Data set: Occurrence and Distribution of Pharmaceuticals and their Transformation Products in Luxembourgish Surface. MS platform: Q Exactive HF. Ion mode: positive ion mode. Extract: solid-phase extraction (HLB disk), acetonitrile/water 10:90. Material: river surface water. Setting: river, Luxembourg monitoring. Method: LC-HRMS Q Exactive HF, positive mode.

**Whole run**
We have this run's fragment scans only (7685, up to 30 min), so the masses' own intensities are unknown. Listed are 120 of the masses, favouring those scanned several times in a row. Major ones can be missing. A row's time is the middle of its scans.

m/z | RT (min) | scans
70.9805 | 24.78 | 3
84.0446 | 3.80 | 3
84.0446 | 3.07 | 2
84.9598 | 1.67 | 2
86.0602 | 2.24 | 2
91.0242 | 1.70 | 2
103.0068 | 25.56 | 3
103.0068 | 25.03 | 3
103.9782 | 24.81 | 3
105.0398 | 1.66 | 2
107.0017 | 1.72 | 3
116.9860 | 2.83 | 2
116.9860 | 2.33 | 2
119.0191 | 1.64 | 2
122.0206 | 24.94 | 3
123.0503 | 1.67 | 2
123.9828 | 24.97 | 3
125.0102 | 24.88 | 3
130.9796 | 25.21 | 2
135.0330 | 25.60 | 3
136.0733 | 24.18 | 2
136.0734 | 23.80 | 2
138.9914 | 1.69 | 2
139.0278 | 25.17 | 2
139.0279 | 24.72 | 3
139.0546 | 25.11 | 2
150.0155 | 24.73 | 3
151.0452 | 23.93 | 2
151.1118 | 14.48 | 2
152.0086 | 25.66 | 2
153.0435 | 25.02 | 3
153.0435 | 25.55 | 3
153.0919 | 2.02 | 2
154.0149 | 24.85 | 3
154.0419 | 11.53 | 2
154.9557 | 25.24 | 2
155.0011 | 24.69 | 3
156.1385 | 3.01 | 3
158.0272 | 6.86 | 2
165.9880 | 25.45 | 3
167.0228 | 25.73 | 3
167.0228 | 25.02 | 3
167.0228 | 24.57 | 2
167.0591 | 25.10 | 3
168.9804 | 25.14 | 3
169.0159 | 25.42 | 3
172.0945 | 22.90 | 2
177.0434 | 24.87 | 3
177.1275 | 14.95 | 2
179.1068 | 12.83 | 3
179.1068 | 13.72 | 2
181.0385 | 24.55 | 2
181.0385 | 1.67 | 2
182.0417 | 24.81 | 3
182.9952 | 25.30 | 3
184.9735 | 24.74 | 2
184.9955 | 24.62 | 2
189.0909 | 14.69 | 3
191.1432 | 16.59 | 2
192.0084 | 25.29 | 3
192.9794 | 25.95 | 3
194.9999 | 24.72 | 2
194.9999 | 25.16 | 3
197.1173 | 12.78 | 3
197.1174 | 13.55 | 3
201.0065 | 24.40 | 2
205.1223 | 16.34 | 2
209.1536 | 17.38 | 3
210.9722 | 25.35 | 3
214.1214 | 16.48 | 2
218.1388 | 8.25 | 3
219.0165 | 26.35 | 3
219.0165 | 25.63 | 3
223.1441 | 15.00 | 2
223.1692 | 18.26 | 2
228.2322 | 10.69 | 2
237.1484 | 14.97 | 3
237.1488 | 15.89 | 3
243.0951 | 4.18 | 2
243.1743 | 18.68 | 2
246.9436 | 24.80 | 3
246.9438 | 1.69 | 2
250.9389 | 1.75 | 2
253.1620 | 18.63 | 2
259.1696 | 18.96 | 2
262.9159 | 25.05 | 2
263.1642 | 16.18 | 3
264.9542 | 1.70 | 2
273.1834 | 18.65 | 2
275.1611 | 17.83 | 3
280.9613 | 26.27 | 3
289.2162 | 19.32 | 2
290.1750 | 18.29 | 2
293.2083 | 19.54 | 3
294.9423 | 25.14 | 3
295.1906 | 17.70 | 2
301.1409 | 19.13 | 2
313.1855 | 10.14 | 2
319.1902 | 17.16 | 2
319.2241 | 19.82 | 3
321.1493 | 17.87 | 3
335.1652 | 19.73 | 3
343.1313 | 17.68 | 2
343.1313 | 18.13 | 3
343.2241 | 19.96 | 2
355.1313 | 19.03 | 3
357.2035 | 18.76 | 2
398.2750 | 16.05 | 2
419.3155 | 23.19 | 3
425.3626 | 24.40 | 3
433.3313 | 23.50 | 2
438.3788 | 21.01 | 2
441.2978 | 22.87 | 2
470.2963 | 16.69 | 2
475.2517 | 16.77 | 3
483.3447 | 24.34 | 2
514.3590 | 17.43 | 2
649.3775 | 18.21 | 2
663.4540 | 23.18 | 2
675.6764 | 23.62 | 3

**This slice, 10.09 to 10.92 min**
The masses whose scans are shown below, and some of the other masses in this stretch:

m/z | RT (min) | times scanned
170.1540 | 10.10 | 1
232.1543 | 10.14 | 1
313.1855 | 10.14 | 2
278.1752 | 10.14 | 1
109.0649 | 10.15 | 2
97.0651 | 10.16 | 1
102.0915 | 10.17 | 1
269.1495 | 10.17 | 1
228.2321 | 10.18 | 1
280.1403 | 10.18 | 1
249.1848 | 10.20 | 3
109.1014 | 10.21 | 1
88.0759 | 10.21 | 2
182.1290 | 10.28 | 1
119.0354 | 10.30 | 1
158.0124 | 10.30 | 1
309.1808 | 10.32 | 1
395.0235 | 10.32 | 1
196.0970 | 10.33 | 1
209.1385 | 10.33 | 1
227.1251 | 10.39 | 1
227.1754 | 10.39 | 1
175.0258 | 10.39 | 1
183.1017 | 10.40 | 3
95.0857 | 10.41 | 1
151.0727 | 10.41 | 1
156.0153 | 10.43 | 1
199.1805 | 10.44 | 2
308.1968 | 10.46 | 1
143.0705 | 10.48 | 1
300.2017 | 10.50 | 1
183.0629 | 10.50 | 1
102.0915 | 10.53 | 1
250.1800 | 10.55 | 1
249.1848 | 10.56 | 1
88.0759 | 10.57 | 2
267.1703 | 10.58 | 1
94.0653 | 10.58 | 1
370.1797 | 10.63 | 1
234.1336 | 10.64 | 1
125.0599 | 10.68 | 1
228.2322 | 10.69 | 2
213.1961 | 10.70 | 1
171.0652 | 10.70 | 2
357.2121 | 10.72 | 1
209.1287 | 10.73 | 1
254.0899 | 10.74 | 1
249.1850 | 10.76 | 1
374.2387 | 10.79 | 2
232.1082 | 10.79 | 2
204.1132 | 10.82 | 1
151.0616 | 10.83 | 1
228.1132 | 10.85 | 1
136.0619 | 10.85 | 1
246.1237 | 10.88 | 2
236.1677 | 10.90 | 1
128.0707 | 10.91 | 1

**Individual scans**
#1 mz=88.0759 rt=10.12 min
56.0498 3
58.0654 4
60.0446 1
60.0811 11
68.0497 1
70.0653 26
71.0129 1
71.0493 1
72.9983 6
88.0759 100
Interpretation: Ion C4H10NO+, likely [M+H]+ of C4H9NO; structure open. (p = 0.79).
Candidates for C4H9NO [M+H]+, with the chance of each:
2-methylazetidin-2-ol, CC1(O)CCN1 4%
3-aminobut-3-en-2-ol, C=C(N)C(C)O 4%
1-imino-2-methylpropan-2-ol, CC(C)(O)C=N 3%
none of these 89%
Fragment ions:
88.0759 C4H10NO+ precursor
71.0493 C4H7O+ loss of NH3
70.0653 C4H8N+ loss of H2O
60.0811 C3H10N+ loss of CO
60.0446 C2H6NO+ loss of C2H4
58.0654 C3H8N+ loss of CH2O
56.0498 C3H6N+ loss of CH4O

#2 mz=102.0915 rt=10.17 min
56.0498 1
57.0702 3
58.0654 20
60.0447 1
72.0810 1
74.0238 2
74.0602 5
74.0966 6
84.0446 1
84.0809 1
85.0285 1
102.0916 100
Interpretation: Ion formula C5H12NO+; adduct and structure open. (p = 1.00).
Fragment ions:
102.0916 C5H12NO+ precursor
84.0809 C5H10N+ loss of H2O
74.0966 C4H12N+ loss of CO
74.0602 C3H8NO+ loss of C2H4
72.0810 C4H10N+ loss of CH2O
58.0654 C3H8N+ loss of C2H4O
57.0702 C4H9+ loss of CH3NO
56.0498 C3H6N+ loss of C2H6O

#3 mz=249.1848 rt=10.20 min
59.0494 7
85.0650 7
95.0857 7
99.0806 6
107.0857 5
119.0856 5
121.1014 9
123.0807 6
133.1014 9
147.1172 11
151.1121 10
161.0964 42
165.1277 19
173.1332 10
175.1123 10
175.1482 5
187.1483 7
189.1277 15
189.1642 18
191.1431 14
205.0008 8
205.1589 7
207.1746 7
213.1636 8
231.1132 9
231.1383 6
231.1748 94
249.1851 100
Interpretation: Ion C16H25O2+, likely [M+H]+ of C16H24O2; structure open. (p = 0.79).
Fragment ions:
249.1851 C16H25O2+ precursor
231.1748 C16H23O+ loss of H2O
213.1636 C16H21+ loss of 2 H2O
207.1746 C14H23O+ loss of C2H2O
205.1589 C14H21O+ loss of C2H4O
191.1431 C13H19O+ loss of C3H6O
189.1642 C14H21+ loss of C2H4O2
189.1277 C13H17O+ loss of C3H8O
187.1483 C14H19+ loss of C2H6O2
175.1482 C13H19+ loss of C3H6O2
175.1123 C12H15O+ loss of C4H10O
173.1332 C13H17+ loss of C3H8O2
165.1277 C11H17O+ loss of C5H8O
161.0964 C11H13O+ loss of C5H12O
151.1121 C10H15O+ loss of C6H10O
147.1172 C11H15+
133.1014 C10H13+
123.0807 C8H11O+
121.1014 C9H13+
119.0856 C9H11+
107.0857 C8H11+
99.0806 C6H11O+
95.0857 C7H11+
85.0650 C5H9O+
59.0494 C3H7O+

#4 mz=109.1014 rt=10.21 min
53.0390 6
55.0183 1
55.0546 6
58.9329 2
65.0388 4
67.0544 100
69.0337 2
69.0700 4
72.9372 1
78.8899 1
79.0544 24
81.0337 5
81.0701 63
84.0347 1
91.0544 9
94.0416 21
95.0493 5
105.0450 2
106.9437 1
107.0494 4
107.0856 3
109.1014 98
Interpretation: Ion formula C8H13+; adduct and structure open. (p = 1.00).
Fragment ions:
109.1014 C8H13+ precursor
81.0701 C6H9+ loss of C2H4
79.0544 C6H7+ loss of C2H6
67.0544 C5H7+ loss of C3H6
65.0388 C5H5+ loss of C3H8
55.0546 C4H7+ loss of C4H6
53.0390 C4H5+ loss of C4H8

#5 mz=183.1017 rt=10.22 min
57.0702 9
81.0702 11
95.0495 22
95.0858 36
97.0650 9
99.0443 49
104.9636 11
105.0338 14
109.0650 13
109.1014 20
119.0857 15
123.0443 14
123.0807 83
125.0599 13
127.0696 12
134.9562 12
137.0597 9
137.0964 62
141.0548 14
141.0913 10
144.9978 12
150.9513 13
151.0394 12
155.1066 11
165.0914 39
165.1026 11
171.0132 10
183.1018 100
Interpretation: Ion C10H15O3+, likely [M+H]+ of C10H14O3; structure open. (p = 0.75).
Fragment ions:
183.1018 C10H15O3+ precursor
165.0914 C10H13O2+ loss of H2O
155.1066 C9H15O2+ loss of CO
141.0913 C8H13O2+ loss of C2H2O
141.0548 C7H9O3+ loss of C3H6
137.0964 C9H13O+ loss of CH2O2
137.0597 C8H9O2+ loss of C2H6O
125.0599 C7H9O2+ loss of C3H6O
123.0807 C8H11O+ loss of C2H4O2
123.0443 C7H7O2+ loss of C3H8O
119.0857 C9H11+ loss of CH2O2 + H2O
109.1014 C8H13+ loss of C2H2O3
109.0650 C7H9O+ loss of C3H6O2
105.0338 C7H5O+
99.0443 C5H7O2+ loss of C5H8O
97.0650 C6H9O+ loss of C4H6O2
95.0858 C7H11+ loss of C3H4O3
95.0495 C6H7O+ loss of C4H8O2
81.0702 C6H9+
57.0702 C4H9+

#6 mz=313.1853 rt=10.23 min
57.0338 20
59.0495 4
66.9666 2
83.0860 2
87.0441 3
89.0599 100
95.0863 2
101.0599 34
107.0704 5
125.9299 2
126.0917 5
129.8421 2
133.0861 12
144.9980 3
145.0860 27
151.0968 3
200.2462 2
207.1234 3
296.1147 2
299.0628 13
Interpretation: Ion C13H29O8+, likely [M+H]+ of C13H28O8; structure open. (p = 0.98).
Candidates for C13H28O8 [M+H]+, with the chance of each:
OCCOCCOCCOCC(O)COCCOCCO (in silico) 13%
OCCOCCOCCOCC(CO)OCCOCCO 8%
OCCOCCOCC(COCCO)OCCOCCO 4%
pentaerythritol ethoxylate (3/4 EO/OH), OCCOCC(COCCO)(COCCO)COCCO 3%
none of these 72%
Fragment ions:
145.0860 C7H13O3+
133.0861 C6H13O3+
107.0704 C4H11O3+
101.0599 C5H9O2+
89.0599 C4H9O2+
57.0338 C3H5O+

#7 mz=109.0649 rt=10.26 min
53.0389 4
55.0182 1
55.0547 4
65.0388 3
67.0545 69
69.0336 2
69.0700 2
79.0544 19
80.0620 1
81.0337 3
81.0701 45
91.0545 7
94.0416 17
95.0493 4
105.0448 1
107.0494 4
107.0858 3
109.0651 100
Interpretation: Ion formula C7H9O+; adduct and structure open. (p = 1.00).
Fragment ions:
109.0651 C7H9O+ precursor
95.0493 C6H7O+ loss of CH2
94.0416 C6H6O+•
91.0545 C7H7+ loss of H2O
81.0701 C6H9+ loss of CO
81.0337 C5H5O+ loss of C2H4
79.0544 C6H7+ loss of CH2O
67.0545 C5H7+ loss of C2H2O
65.0388 C5H5+ loss of C2H4O
55.0547 C4H7+ loss of C3H2O
53.0389 C4H5+ loss of C3H4O

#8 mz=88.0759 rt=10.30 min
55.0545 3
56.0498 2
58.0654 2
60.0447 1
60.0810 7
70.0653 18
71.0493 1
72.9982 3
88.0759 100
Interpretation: Ion C4H10NO+, likely [M+H]+ of C4H9NO; structure open. (p = 0.99).
Candidates for C4H9NO [M+H]+, with the chance of each:
2-(1-Aziridinyl)ethanol, OCCN1CC1 16%
butanal oxime, CCCC=NO 3%
N-propylformamide, CCCNC=O 3%
none of these 78%
Fragment ions:
88.0759 C4H10NO+ precursor
70.0653 C4H8N+ loss of H2O
60.0810 C3H10N+ loss of CO
60.0447 C2H6NO+ loss of C2H4
58.0654 C3H8N+ loss of CH2O
56.0498 C3H6N+ loss of CH4O

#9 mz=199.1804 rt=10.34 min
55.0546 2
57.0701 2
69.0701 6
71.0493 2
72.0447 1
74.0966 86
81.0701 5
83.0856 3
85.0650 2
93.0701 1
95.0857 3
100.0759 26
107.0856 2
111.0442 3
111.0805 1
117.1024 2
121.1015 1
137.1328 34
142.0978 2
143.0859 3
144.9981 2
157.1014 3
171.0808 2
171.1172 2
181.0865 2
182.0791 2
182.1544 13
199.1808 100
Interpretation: Ion C11H23N2O+, likely [M+H]+ of C11H22N2O; structure open. (p = 0.94). Likely class: Organic carbonic acids and derivatives.
Candidates for C11H22N2O [M+H]+, with the chance of each:
3-cyclohexyl-1,1-diethylurea, CCN(CC)C(=O)NC1CCCCC1 27%
none of these 73%
Fragment ions:
199.1808 C11H23N2O+ precursor
182.1544 C11H20NO+ loss of NH3
137.1328 C10H17+ loss of CH6N2O
100.0759 C5H10NO+ loss of C6H13N
81.0701 C6H9+
74.0966 C4H12N+
69.0701 C5H9+

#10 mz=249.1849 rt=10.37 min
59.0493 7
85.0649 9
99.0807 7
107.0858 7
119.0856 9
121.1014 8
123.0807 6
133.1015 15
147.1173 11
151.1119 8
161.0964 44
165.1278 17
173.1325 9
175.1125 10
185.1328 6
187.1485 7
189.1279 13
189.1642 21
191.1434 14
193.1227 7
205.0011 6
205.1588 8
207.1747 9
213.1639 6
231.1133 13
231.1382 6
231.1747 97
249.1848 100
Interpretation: Ion C16H25O2+, likely [M+H]+ of C16H24O2; structure open. (p = 0.79).
Fragment ions:
249.1848 C16H25O2+ precursor
231.1747 C16H23O+ loss of H2O
213.1639 C16H21+ loss of 2 H2O
207.1747 C14H23O+ loss of C2H2O
205.1588 C14H21O+ loss of C2H4O
193.1227 C12H17O2+ loss of C4H8
191.1434 C13H19O+ loss of C3H6O
189.1642 C14H21+ loss of C2H4O2
189.1279 C13H17O+ loss of C3H8O
187.1485 C14H19+ loss of C2H6O2
185.1328 C14H17+
175.1125 C12H15O+ loss of C4H10O
173.1325 C13H17+ loss of C3H8O2
165.1278 C11H17O+ loss of C5H8O
161.0964 C11H13O+ loss of C5H12O
151.1119 C10H15O+ loss of C6H10O
147.1173 C11H15+
133.1015 C10H13+
123.0807 C8H11O+
121.1014 C9H13+
119.0856 C9H11+
107.0858 C8H11+
99.0807 C6H11O+
85.0649 C5H9O+
59.0493 C3H7O+

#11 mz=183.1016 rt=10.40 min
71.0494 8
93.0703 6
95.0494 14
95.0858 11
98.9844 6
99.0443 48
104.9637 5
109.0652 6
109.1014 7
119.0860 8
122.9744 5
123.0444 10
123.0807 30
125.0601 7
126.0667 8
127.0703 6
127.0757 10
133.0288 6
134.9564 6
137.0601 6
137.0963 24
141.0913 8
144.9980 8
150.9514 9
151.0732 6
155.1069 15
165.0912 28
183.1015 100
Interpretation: Ion formula C10H15O3+; adduct and structure open. (p = 0.99).
Fragment ions:
183.1015 C10H15O3+ precursor
165.0912 C10H13O2+ loss of H2O
155.1069 C9H15O2+ loss of CO
141.0913 C8H13O2+ loss of C2H2O
137.0963 C9H13O+ loss of CH2O2
137.0601 C8H9O2+ loss of C2H6O
127.0757 C7H11O2+ loss of C3H4O
125.0601 C7H9O2+ loss of C3H6O
123.0807 C8H11O+ loss of C2H4O2
123.0444 C7H7O2+ loss of C3H8O
119.0860 C9H11+ loss of CH2O2 + H2O
109.1014 C8H13+ loss of C2H2O3
109.0652 C7H9O+ loss of C3H6O2
99.0443 C5H7O2+ loss of C5H8O
95.0858 C7H11+ loss of C3H4O3
95.0494 C6H7O+ loss of C4H8O2
93.0703 C7H9+ loss of C3H6O3
71.0494 C4H7O+

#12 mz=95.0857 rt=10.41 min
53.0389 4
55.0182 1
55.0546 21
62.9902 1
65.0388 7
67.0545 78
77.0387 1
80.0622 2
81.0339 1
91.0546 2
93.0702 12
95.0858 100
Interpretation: Ion formula C7H11+; adduct and structure open. (p = 1.00).
Fragment ions:
95.0858 C7H11+ precursor
67.0545 C5H7+ loss of C2H4
65.0388 C5H5+ loss of C2H6
55.0546 C4H7+ loss of C3H4
53.0389 C4H5+ loss of C3H6

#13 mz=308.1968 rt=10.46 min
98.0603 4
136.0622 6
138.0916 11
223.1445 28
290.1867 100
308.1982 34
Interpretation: Ion formula C16H26N3O3+; adduct and structure open. (p = 0.99).
Fragment ions:
308.1982 C16H26N3O3+ precursor
290.1867 C16H24N3O2+ loss of H2O
223.1445 C12H19N2O2+ loss of C4H7NO
138.0916 C8H12NO+

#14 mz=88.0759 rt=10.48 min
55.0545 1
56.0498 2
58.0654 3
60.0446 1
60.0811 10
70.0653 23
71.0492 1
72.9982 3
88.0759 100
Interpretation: Ion C4H10NO+, likely [M+H]+ of C4H9NO; structure open. (p = 0.79).
Candidates for C4H9NO [M+H]+, with the chance of each:
2-methylazetidin-2-ol, CC1(O)CCN1 4%
3-aminobut-3-en-2-ol, C=C(N)C(C)O 4%
1-imino-2-methylpropan-2-ol, CC(C)(O)C=N 3%
none of these 89%
Fragment ions:
88.0759 C4H10NO+ precursor
71.0492 C4H7O+ loss of NH3
70.0653 C4H8N+ loss of H2O
60.0811 C3H10N+ loss of CO
60.0446 C2H6NO+ loss of C2H4
58.0654 C3H8N+ loss of CH2O
56.0498 C3H6N+ loss of CH4O

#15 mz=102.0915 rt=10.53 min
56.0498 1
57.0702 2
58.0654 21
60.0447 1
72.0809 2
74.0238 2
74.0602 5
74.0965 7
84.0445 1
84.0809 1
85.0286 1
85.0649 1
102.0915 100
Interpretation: Ion formula C5H12NO+; adduct and structure open. (p = 1.00).
Fragment ions:
102.0915 C5H12NO+ precursor
84.0809 C5H10N+ loss of H2O
74.0965 C4H12N+ loss of CO
74.0602 C3H8NO+ loss of C2H4
72.0809 C4H10N+ loss of CH2O
58.0654 C3H8N+ loss of C2H4O
57.0702 C4H9+ loss of CH3NO
56.0498 C3H6N+ loss of C2H6O

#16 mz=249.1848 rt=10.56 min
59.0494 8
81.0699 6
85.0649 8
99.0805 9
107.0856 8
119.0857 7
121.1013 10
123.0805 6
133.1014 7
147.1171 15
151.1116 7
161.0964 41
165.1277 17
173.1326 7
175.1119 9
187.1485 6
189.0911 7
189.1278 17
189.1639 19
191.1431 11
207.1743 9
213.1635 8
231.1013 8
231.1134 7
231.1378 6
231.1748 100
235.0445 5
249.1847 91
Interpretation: Ion formula C16H25O2+; adduct and structure open. (p = 1.00).
Fragment ions:
249.1847 C16H25O2+ precursor
231.1748 C16H23O+ loss of H2O
213.1635 C16H21+ loss of 2 H2O
207.1743 C14H23O+ loss of C2H2O
191.1431 C13H19O+ loss of C3H6O
189.1639 C14H21+ loss of C2H4O2
189.1278 C13H17O+ loss of C3H8O
187.1485 C14H19+ loss of C2H6O2
175.1119 C12H15O+ loss of C4H10O
173.1326 C13H17+ loss of C3H8O2
165.1277 C11H17O+ loss of C5H8O
161.0964 C11H13O+ loss of C5H12O
151.1116 C10H15O+ loss of C6H10O
147.1171 C11H15+
133.1014 C10H13+
123.0805 C8H11O+
121.1013 C9H13+
119.0857 C9H11+
107.0856 C8H11+
99.0805 C6H11O+
85.0649 C5H9O+
81.0699 C6H9+
59.0494 C3H7O+

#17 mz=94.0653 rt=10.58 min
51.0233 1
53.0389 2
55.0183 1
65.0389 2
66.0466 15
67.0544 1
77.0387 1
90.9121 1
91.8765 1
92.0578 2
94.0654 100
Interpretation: Ion formula C6H8N+; adduct and structure open. (p = 1.00).
Fragment ions:
94.0654 C6H8N+ precursor
77.0387 C6H5+ loss of NH3
67.0544 C5H7+ loss of HCN
65.0389 C5H5+ loss of CH3N
53.0389 C4H5+ loss of C2H3N

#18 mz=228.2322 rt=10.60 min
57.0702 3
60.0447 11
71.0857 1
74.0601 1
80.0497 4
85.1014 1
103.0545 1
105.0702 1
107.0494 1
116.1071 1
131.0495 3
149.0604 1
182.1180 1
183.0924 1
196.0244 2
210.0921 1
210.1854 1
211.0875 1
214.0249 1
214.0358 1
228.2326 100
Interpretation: Ion formula C14H30NO+; adduct and structure open. (p = 0.96).
Candidates for C14H29NO [M+H]+, with the chance of each:
N-dodecylacetamide, CCCCCCCCCCCCNC(C)=O 16%
none of these 84%
Fragment ions:
228.2326 C14H30NO+ precursor
116.1071 C6H14NO+
85.1014 C6H13+
74.0601 C3H8NO+
71.0857 C5H11+
60.0447 C2H6NO+
57.0702 C4H9+

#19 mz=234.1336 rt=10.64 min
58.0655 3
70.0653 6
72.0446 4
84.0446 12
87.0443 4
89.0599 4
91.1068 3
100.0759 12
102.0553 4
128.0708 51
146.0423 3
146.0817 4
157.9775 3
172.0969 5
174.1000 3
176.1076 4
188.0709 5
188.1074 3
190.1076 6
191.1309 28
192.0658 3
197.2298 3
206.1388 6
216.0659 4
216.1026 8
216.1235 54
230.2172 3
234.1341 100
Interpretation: Ion formula C10H20NO5+; adduct and structure open. (p = 0.99).
Fragment ions:
234.1341 C10H20NO5+ precursor
216.1235 C10H18NO4+ loss of H2O
206.1388 C9H20NO4+ loss of CO
190.1076 C8H16NO4+ loss of C2H4O
172.0969 C8H14NO3+ loss of C2H6O2
146.0817 C6H12NO3+ loss of C4H8O2
128.0708 C6H10NO2+
102.0553 C4H8NO2+
100.0759 C5H10NO+
89.0599 C4H9O2+
87.0443 C4H7O2+
84.0446 C4H6NO+
72.0446 C3H6NO+
70.0653 C4H8N+
58.0655 C3H8N+

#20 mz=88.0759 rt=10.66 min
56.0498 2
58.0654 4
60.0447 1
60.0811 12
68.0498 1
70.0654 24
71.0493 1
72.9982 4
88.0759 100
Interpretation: Ion formula C4H10NO+; adduct and structure open. (p = 0.91).
Fragment ions:
88.0759 C4H10NO+ precursor
70.0654 C4H8N+ loss of H2O
60.0811 C3H10N+ loss of CO
58.0654 C3H8N+ loss of CH2O
56.0498 C3H6N+ loss of CH4O

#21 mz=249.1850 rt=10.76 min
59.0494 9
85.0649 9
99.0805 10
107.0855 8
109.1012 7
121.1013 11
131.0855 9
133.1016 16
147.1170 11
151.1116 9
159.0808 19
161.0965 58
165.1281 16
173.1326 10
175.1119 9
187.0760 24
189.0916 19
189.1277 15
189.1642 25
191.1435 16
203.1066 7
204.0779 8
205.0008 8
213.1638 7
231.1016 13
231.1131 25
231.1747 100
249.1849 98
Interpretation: Ion formula C16H25O2+; adduct and structure open. (p = 1.00).
Fragment ions:
249.1849 C16H25O2+ precursor
231.1747 C16H23O+ loss of H2O
213.1638 C16H21+ loss of 2 H2O
191.1435 C13H19O+ loss of C3H6O
189.1642 C14H21+ loss of C2H4O2
189.1277 C13H17O+ loss of C3H8O
175.1119 C12H15O+ loss of C4H10O
173.1326 C13H17+ loss of C3H8O2
165.1281 C11H17O+ loss of C5H8O
161.0965 C11H13O+ loss of C5H12O
151.1116 C10H15O+ loss of C6H10O
147.1170 C11H15+
133.1016 C10H13+
131.0855 C10H11+
121.1013 C9H13+
109.1012 C8H13+
107.0855 C8H11+
99.0805 C6H11O+
85.0649 C5H9O+
59.0494 C3H7O+

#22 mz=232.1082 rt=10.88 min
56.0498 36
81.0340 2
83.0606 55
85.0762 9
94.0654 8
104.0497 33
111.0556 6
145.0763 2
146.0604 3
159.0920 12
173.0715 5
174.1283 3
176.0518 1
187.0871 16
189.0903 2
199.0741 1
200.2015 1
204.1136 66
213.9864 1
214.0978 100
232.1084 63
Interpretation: Level 2: 4-Formylaminoantipyrine | C12H13N3O2 | [M+H]+ | Cc1c(NC=O)c(=O)n(-c2ccccc2)n1C.
Fragment ions:
232.1084 C12H14N3O2+ precursor
214.0978 C12H12N3O+ loss of H2O
204.1136 C11H14N3O+ loss of CO
187.0871 C11H11N2O+ loss of CH3NO
173.0715 C10H9N2O+ loss of C2H5NO
159.0920 C10H11N2+ loss of C2H3NO2
146.0604 C9H8NO+ loss of C3H6N2O
145.0763 C9H9N2+ loss of C3H5NO2
111.0556 C5H7N2O+
104.0497 C7H6N+
94.0654 C6H8N+
85.0762 C4H9N2+
83.0606 C4H7N2+
56.0498 C3H6N+

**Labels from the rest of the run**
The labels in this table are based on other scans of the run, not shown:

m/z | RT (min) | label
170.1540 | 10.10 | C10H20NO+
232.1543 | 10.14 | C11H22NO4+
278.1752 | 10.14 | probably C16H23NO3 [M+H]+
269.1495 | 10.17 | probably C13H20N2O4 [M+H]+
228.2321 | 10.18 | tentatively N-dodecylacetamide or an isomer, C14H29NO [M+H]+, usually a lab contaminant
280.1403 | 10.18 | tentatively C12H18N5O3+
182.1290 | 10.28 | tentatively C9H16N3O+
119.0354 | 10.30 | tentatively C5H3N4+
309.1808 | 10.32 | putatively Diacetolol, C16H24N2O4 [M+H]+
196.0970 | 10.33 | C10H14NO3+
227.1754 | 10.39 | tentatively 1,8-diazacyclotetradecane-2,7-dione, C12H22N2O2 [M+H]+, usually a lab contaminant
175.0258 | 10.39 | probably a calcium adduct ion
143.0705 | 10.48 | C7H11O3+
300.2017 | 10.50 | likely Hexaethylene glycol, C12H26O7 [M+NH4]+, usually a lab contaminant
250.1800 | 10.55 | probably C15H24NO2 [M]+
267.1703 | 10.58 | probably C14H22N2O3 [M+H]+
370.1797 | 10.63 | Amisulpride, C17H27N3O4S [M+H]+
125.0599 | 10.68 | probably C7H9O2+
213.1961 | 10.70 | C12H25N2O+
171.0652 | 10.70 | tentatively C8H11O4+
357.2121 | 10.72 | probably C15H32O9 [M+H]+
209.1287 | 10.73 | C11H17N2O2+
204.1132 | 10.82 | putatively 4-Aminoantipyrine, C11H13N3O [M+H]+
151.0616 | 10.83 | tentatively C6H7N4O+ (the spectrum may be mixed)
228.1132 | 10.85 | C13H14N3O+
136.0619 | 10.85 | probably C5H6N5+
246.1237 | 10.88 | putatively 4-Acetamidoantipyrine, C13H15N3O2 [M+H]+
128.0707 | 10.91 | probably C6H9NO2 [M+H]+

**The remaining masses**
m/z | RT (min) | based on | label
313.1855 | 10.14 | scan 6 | probably C13H28O8 [M+H]+
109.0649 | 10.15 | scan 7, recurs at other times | C7H9O+ (perhaps background, or a peak's tail)
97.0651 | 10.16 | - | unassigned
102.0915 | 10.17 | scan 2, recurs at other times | C5H12NO+ (perhaps background, or a peak's tail)
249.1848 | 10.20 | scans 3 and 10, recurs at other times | probably C16H24O2 [M+H]+ (perhaps background, or a peak's tail)
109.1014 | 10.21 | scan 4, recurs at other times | C8H13+ (perhaps background, or a peak's tail)
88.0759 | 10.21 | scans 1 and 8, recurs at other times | probably C4H9NO [M+H]+ (perhaps background, or a peak's tail)
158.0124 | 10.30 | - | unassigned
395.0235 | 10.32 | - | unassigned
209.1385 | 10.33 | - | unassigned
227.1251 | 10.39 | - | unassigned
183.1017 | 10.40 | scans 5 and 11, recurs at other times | probably C10H14O3 [M+H]+ (perhaps background, or a peak's tail)
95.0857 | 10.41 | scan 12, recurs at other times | C7H11+ (perhaps background, or a peak's tail)
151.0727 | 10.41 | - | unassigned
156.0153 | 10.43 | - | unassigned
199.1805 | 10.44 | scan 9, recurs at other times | probably C11H22N2O [M+H]+ (perhaps background, or a peak's tail)
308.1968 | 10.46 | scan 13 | C16H26N3O3+
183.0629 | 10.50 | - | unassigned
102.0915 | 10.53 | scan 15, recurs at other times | C5H12NO+ (perhaps background, or a peak's tail)
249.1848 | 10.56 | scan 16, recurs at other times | C16H25O2+ (perhaps background, or a peak's tail)
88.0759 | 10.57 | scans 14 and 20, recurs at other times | probably C4H9NO [M+H]+ (perhaps background, or a peak's tail)
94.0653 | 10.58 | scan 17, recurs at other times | C6H8N+ (perhaps background, or a peak's tail)
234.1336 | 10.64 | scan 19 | C10H20NO5+
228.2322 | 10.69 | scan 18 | C14H30NO+
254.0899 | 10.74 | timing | probably [M+Na]+ of the molecule that gives 232.1082 (putatively 4-Formylaminoantipyrine)
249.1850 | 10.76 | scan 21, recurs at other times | C16H25O2+ (perhaps background, or a peak's tail)
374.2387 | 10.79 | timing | probably [M+NH4]+ of the molecule that gives 357.2121 (C15H32O9)
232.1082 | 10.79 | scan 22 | putatively 4-Formylaminoantipyrine, C12H13N3O2 [M+H]+
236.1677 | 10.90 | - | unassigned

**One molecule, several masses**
- At 10.72 min, 2 masses probably come from one molecule, C15H32O9: 357.2121 [M+H]+ and 374.2387 [M+NH4]+.
- At 10.79 min, 2 masses probably come from one molecule, putatively 4-Formylaminoantipyrine (C12H13N3O2): 232.1082 [M+H]+ and 254.0899 [M+Na]+.